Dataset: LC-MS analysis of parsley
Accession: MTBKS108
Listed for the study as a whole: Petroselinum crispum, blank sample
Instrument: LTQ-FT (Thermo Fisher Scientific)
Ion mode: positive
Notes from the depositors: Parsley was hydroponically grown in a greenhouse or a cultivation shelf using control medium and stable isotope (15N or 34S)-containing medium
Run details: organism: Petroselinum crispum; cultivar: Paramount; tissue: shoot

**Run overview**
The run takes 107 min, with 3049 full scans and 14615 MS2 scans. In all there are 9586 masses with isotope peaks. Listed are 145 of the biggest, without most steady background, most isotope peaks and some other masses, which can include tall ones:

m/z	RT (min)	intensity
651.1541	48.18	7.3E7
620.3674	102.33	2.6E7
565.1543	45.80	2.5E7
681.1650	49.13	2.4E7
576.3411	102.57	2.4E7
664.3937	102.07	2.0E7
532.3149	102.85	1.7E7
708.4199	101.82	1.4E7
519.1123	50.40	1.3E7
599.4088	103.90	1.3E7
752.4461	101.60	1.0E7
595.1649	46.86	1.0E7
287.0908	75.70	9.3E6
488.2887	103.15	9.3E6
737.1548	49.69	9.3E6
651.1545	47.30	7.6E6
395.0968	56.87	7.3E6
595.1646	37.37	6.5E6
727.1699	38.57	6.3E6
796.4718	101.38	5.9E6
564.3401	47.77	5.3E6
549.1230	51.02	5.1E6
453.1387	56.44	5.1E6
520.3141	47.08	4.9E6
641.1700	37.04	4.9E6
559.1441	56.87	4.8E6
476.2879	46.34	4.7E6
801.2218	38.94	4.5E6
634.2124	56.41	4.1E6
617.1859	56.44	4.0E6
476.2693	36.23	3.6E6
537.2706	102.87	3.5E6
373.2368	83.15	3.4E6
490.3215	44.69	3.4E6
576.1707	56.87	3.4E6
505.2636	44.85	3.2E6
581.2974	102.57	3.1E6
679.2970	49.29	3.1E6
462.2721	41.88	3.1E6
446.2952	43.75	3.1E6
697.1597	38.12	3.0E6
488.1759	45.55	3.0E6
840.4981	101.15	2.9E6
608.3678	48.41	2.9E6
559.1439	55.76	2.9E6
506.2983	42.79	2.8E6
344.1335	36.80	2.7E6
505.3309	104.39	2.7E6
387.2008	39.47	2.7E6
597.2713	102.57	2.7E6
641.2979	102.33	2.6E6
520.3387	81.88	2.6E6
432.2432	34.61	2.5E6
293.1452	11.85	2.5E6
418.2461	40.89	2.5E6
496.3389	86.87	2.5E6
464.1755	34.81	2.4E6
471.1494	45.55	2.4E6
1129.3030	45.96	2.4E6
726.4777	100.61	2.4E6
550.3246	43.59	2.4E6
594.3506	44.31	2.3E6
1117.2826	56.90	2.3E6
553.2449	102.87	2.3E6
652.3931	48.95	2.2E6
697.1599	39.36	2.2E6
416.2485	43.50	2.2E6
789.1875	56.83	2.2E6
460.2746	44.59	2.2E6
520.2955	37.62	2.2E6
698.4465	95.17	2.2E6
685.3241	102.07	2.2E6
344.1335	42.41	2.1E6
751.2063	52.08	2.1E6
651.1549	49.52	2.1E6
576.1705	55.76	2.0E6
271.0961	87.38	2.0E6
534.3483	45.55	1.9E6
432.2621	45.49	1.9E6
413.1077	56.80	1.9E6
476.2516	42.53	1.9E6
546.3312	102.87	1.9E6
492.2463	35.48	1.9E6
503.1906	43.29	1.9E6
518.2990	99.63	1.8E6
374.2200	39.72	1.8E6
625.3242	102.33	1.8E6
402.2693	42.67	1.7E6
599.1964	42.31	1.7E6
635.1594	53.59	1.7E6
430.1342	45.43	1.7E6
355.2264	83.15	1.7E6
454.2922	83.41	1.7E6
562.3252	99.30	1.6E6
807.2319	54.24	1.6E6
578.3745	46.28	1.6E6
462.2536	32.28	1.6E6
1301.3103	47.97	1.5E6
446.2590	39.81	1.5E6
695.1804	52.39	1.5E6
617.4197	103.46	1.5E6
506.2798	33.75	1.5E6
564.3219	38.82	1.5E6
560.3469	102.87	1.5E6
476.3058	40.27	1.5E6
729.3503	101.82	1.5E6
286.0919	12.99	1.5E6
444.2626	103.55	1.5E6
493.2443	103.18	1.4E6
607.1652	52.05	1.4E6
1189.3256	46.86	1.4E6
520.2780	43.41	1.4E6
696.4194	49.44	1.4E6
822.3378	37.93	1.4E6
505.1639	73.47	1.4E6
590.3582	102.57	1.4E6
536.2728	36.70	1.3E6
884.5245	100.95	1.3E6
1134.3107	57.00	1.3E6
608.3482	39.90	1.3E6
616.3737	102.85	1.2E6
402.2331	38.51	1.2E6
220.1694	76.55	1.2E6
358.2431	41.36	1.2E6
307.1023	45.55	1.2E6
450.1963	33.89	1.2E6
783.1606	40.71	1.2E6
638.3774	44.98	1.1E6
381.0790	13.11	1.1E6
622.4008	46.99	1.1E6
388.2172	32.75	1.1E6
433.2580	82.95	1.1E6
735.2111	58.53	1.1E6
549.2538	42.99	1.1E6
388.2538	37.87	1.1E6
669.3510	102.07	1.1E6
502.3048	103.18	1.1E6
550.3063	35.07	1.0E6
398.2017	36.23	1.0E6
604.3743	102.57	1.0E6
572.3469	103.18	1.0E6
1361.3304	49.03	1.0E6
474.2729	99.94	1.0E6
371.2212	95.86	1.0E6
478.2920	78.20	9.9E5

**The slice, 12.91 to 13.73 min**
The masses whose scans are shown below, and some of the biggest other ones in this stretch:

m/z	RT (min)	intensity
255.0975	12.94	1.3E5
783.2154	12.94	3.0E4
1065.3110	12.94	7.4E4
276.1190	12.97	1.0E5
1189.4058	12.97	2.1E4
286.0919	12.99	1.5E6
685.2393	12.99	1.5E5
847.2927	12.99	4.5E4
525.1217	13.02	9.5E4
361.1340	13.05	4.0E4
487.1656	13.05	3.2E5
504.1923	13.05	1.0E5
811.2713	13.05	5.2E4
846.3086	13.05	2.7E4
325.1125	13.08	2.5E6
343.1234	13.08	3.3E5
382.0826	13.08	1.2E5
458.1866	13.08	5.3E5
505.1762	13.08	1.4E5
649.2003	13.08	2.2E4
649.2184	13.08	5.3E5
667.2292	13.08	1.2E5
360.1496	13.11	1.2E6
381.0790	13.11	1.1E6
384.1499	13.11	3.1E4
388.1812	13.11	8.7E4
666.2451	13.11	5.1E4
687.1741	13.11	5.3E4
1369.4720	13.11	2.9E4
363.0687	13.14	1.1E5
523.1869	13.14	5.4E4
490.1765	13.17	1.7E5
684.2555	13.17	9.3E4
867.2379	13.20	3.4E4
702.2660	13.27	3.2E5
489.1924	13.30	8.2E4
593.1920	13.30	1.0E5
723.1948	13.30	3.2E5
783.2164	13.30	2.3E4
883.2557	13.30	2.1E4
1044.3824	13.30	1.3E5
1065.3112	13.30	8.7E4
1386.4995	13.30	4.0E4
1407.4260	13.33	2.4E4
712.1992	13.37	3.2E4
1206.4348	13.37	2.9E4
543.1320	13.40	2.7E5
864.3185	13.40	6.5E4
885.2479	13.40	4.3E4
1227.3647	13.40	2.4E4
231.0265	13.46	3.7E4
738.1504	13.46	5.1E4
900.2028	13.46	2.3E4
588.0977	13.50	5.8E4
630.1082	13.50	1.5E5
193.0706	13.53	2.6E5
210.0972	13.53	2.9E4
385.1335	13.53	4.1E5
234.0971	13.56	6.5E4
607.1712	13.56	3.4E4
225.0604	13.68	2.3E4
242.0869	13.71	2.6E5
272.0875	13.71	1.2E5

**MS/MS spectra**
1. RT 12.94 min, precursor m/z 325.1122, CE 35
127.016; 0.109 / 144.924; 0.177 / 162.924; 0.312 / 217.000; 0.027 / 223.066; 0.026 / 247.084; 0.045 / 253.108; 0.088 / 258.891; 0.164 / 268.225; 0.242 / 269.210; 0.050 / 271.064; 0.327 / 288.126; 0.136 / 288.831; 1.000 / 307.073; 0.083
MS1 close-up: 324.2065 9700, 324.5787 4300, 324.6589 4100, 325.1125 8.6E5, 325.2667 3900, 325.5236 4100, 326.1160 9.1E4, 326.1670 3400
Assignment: Ion formula probably C12H21O10+. Another ion of the same compound would help confirm this. Some main peaks are unassigned, so the spectrum may be mixed.

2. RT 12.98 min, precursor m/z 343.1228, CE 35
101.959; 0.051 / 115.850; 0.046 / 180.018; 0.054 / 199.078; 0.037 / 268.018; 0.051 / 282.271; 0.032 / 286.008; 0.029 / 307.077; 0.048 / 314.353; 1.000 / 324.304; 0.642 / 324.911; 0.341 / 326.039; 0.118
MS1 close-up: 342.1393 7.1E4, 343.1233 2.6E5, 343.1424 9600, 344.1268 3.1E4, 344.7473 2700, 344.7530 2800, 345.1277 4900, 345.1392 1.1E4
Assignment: Ion formula probably C12H23O11+. This scan alone may not settle the call. Some main peaks are unassigned, so the spectrum may be mixed.

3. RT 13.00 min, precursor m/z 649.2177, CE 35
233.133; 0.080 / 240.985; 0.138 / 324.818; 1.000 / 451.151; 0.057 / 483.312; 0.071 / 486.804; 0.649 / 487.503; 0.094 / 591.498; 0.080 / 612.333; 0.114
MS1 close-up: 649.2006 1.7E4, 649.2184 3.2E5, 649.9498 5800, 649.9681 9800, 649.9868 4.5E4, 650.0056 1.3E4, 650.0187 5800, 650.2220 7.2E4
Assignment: Ion formula probably C24H41O20+. This scan alone may not settle the call. Some main peaks are unassigned, so the spectrum may be mixed.

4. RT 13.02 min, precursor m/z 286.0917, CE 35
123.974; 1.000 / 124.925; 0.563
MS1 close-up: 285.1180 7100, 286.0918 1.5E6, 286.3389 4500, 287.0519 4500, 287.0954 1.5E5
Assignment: Composition C12H16NO7+; not identified further. This scan alone may not settle the call. Some main peaks are unassigned, so the spectrum may be mixed.

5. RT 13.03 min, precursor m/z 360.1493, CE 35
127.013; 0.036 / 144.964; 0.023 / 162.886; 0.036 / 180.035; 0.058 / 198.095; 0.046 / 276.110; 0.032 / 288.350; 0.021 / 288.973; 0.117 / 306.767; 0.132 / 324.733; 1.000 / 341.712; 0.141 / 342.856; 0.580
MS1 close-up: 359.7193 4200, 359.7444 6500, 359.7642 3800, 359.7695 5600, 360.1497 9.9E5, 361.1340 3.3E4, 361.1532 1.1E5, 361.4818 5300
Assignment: Ion formula probably C12H26NO11+. Another ion of the same compound would help confirm this. Some main peaks are unassigned, so the spectrum may be mixed.

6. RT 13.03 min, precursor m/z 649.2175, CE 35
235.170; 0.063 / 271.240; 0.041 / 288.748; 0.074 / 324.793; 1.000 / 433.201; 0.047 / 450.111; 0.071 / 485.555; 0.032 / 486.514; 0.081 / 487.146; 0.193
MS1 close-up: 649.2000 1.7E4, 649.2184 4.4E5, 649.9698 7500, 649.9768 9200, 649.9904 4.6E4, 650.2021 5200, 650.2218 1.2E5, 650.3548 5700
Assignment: Ion formula probably C24H41O20+. This scan alone may not settle the call. Some main peaks are unassigned, so the spectrum may be mixed.

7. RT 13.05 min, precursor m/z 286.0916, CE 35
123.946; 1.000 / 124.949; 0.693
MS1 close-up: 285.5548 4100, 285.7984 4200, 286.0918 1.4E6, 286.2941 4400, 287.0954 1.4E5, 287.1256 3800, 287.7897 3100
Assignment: Composition C12H16NO7+; not identified further. This scan alone may not settle the call. Some main peaks are unassigned, so the spectrum may be mixed.

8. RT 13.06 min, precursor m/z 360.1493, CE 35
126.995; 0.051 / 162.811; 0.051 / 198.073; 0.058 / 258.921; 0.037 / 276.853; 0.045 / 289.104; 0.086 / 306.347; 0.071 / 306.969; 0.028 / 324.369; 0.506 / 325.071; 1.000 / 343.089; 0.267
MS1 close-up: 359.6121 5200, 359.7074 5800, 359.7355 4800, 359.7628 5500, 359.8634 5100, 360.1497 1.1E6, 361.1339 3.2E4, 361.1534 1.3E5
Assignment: Ion formula probably C12H26NO11+. Another ion of the same compound would help confirm this. Some main peaks are unassigned, so the spectrum may be mixed.

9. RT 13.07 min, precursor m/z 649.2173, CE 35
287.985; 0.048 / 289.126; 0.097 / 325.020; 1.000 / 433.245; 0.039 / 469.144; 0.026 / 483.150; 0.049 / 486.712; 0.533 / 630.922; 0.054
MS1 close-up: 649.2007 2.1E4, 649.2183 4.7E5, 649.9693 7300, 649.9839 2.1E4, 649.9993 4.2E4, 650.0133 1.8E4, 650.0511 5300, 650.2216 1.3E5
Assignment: Ion formula probably C24H41O20+. This scan alone may not settle the call. (p = 0.79).
Annotated peaks:
- 325.020 C13H9O10+
- 483.150 C22H27O12+

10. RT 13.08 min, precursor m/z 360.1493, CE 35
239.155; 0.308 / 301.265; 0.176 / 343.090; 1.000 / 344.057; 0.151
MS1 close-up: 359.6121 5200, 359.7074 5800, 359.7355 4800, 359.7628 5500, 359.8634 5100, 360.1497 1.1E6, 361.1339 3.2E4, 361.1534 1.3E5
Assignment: Ion formula probably C12H26NO11+. Another ion of the same compound would help confirm this. Some main peaks are unassigned, so the spectrum may be mixed.

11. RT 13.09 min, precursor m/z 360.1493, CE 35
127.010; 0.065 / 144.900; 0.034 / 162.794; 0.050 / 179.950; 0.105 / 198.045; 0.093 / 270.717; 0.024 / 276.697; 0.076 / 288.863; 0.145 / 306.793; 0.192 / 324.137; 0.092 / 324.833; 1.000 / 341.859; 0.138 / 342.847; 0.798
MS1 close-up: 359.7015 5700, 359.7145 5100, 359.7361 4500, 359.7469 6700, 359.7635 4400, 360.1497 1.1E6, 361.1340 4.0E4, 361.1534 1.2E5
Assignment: Ion formula probably C12H26NO11+. Another ion of the same compound would help confirm this. Some main peaks are unassigned, so the spectrum may be mixed.

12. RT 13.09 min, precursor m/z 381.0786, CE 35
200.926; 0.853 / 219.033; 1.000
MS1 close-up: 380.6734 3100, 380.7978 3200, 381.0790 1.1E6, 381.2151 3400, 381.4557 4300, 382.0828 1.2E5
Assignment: Ion formula probably C12H22KO11+. Another ion of the same compound would help confirm this.

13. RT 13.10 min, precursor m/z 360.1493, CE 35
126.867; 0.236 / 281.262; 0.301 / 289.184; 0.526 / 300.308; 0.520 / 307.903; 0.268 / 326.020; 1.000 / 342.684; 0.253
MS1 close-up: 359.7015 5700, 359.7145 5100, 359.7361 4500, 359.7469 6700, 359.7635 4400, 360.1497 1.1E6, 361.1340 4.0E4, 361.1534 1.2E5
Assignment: Appears at about the same time as scan 12, and the two masses fit one molecule, C12H22O11, as [M+K]+ there and [M+NH4]+ here. So this ion is probably C12H26NO11+.

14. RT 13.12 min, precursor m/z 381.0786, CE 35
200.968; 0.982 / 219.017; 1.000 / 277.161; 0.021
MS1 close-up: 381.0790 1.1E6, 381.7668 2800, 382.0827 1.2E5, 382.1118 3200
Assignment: Ion formula probably C12H22KO11+. Another ion of the same compound would help confirm this. Some main peaks are unassigned, so the spectrum may be mixed.

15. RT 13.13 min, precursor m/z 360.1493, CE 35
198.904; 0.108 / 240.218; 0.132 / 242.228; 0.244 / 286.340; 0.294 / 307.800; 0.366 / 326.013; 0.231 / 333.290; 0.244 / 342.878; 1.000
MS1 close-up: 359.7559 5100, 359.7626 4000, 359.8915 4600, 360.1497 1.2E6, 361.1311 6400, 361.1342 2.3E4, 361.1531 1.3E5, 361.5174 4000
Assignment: Appears at about the same time as scan 12, and the two masses fit one molecule, C12H22O11, as [M+K]+ there and [M+NH4]+ here. The ion is then C12H26NO11+.

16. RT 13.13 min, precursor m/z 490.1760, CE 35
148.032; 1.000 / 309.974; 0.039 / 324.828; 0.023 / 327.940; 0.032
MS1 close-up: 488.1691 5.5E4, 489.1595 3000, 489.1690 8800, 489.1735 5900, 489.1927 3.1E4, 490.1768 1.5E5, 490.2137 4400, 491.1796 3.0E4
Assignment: Ranked ion formulas (unconfirmed): C25H27F3N3O2S+, score 0.51. If right, neutral C25H26F3N3O2S, [M+H]+. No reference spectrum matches.

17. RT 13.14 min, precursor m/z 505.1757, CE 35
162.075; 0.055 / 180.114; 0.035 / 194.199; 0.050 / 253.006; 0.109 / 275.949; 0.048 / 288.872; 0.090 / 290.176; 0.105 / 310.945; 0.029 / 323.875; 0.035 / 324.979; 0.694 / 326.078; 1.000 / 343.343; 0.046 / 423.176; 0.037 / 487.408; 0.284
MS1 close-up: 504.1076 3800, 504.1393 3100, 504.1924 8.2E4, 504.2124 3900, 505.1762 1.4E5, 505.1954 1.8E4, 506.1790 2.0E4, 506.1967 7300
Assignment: Ion formula probably C18H33O16+. Another ion of the same compound would help confirm this. Some main peaks are unassigned, so the spectrum may be mixed.

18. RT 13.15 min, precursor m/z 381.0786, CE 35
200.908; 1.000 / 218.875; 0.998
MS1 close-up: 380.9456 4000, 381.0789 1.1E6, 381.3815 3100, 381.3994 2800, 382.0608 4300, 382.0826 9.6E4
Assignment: Reads as inorganic or metal-containing ion. (p = 0.65)

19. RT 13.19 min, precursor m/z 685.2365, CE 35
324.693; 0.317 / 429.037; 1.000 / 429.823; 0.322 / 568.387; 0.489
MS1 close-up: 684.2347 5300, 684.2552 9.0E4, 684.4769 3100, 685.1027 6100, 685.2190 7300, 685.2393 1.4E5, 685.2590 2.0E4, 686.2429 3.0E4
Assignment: Ion formula probably C24H45O22+. Another ion of the same compound would help confirm this. Some main peaks are unassigned, so the spectrum may be mixed.

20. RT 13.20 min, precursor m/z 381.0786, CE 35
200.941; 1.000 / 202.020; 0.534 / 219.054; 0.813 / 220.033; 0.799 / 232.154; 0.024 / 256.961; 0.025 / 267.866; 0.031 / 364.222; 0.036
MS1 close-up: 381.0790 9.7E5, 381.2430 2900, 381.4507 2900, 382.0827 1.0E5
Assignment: Ion formula probably C12H22KO11+. Another ion of the same compound would help confirm this.

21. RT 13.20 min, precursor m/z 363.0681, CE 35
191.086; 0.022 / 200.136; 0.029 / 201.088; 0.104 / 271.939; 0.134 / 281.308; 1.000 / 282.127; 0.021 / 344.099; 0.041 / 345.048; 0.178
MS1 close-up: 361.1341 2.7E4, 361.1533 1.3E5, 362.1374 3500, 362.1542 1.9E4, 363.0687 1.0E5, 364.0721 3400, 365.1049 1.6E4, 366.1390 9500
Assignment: This mass peaks at the same time as that of scan 1, and together they fit one molecule, C12H20O10, as [M+H]+ there and [M+K]+ here. From this scan alone: Ion formula probably C15H16NaO9+. Another ion of the same compound would help confirm this. Some main peaks are unassigned, so the spectrum may be mixed.

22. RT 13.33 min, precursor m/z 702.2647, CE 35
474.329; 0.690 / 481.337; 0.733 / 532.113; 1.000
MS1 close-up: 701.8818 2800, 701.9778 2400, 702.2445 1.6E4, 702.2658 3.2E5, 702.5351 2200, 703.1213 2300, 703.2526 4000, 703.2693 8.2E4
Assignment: Ion formula probably C24H48NO22+. Another ion of the same compound would help confirm this.

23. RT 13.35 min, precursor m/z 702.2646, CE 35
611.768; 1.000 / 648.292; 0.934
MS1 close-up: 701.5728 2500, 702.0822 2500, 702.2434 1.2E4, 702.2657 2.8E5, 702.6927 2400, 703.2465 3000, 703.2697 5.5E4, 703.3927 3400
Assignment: Ion formula probably C24H48NO22+. Another ion of the same compound would help confirm this. Some main peaks are unassigned, so the spectrum may be mixed.

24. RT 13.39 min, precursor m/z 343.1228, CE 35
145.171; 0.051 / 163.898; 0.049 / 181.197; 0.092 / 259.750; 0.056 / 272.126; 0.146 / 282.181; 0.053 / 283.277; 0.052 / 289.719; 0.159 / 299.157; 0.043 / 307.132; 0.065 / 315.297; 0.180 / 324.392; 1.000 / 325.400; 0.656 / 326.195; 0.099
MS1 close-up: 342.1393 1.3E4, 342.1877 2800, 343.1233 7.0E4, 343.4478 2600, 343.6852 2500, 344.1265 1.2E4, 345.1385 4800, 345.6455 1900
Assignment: This mass peaks at the same time as that of scan 12, and the two masses fit one molecule, C12H22O11, as [M+K]+ there and [M+H]+ here. That would make the ion C12H23O11+.

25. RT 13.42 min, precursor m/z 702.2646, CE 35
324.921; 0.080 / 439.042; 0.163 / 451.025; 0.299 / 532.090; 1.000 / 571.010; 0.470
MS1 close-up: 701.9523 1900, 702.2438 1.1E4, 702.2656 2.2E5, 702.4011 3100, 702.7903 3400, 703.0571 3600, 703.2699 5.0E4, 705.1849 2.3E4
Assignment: Ion formula probably C24H48NO22+. Another ion of the same compound would help confirm this. Some main peaks are unassigned, so the spectrum may be mixed.

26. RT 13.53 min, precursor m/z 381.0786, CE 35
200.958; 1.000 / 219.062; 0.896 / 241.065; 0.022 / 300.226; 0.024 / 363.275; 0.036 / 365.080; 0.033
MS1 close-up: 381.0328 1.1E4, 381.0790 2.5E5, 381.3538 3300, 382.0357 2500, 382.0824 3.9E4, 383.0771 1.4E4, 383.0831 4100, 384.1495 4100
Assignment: Ranked ion formulas (unconfirmed): C10H22O13P+, score 0.44. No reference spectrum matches.

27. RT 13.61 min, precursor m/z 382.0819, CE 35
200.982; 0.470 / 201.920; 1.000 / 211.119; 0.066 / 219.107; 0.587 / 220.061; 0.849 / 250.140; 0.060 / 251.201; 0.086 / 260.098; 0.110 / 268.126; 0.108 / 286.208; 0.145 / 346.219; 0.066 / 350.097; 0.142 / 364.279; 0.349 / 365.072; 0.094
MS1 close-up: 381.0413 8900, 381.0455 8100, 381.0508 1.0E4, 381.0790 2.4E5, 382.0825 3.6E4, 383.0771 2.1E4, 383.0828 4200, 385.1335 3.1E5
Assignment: Ion formula probably C15H18NaO10+. What was isolated is the M+1 isotope of that ion.

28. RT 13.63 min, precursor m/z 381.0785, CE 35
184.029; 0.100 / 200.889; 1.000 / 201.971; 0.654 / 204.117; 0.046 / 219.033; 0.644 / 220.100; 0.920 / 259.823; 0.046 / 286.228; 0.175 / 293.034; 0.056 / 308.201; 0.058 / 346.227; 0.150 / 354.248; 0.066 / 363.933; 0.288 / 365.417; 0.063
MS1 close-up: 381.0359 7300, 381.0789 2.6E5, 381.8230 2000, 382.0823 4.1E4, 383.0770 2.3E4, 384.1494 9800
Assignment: Ion formula probably C15H18NaO10+. This scan alone may not settle the call. Some main peaks are unassigned, so the spectrum may be mixed.

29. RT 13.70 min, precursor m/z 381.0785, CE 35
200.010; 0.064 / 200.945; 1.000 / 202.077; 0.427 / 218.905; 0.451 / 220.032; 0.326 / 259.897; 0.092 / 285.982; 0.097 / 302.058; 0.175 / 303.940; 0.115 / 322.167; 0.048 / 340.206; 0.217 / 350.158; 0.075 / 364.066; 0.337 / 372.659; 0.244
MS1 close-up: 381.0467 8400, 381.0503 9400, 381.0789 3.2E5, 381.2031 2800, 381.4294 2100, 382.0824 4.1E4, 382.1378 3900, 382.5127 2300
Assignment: Ion formula probably C15H18NaO10+. This scan alone may not settle the call. Some main peaks are unassigned, so the spectrum may be mixed.

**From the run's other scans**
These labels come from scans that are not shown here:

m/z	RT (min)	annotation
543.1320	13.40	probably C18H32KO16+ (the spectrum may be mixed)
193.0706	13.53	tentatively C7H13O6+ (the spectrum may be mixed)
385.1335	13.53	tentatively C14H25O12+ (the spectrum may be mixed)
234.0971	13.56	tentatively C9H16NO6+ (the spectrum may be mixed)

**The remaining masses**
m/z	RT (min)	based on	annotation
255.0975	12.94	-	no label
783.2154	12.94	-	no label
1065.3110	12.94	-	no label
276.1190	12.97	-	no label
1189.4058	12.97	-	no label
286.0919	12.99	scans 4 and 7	probably C12H16NO7+ (the spectrum may be mixed)
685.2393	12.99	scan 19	tentatively C24H45O22+ (the spectrum may be mixed)
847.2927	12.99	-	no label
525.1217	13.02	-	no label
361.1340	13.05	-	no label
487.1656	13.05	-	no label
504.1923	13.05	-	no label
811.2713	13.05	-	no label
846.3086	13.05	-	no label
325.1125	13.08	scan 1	tentatively C12H21O10+ (the spectrum may be mixed)
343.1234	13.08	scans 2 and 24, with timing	probably [M+H]+ of the molecule that gives 381.0790 (tentatively C12H22O11)
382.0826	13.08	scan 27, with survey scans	probably an isotope peak of 381.0790
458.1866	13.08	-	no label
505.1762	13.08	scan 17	tentatively C18H33O16+ (the spectrum may be mixed)
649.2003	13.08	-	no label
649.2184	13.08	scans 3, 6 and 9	tentatively C24H41O20+ (the spectrum may be mixed)
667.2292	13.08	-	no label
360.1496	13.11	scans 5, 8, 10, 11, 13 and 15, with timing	probably [M+NH4]+ of the molecule that gives 381.0790 (tentatively C12H22O11)
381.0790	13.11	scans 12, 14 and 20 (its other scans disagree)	tentatively C12H22KO11+, which with 343.1234 and 360.1496 fits [M+K]+ of C12H22O11
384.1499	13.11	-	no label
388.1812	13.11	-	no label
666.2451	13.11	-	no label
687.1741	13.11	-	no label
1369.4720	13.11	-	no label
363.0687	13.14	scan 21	tentatively C15H16NaO9+ (the spectrum may be mixed)
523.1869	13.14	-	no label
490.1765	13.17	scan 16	no label
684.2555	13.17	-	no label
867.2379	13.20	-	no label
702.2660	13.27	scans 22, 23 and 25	tentatively C24H48NO22+, which with 723.1948, 1386.4995 and 1407.4260 fits [M+NH4]+ of C24H44O22
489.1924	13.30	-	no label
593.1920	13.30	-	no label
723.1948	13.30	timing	probably [M+K]+ of the molecule that gives 702.2660 (tentatively C24H44O22)
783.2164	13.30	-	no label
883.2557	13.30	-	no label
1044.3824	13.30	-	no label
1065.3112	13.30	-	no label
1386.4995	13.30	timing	probably [2M+NH4]+ of the molecule that gives 702.2660 (tentatively C24H44O22)
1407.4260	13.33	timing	probably [2M+K]+ of the molecule that gives 702.2660 (tentatively C24H44O22)
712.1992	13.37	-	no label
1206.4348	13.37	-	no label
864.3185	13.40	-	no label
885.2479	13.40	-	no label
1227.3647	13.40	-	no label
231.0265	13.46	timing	probably [M+K]+ of the molecule that gives 193.0706 (tentatively C7H12O6)
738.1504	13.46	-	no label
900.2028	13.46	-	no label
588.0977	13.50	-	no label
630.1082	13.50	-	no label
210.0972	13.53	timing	probably [M+NH4]+ of the molecule that gives 193.0706 (tentatively C7H12O6)
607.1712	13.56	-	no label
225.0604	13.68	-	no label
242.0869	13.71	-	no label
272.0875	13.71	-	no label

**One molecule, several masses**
- At 13.11 min, 3 masses probably come from one molecule, C12H22O11: 381.0790 [M+K]+, 343.1234 [M+H]+ and 360.1496 [M+NH4]+.
- At 13.27 min, 4 masses probably come from one molecule, C24H44O22: 702.2660 [M+NH4]+, 723.1948 [M+K]+, 1386.4995 [2M+NH4]+ and 1407.4260 [2M+K]+.
- At 13.53 min, 3 masses probably come from one molecule, C7H12O6: 193.0706 [M+H]+, 210.0972 [M+NH4]+ and 231.0265 [M+K]+.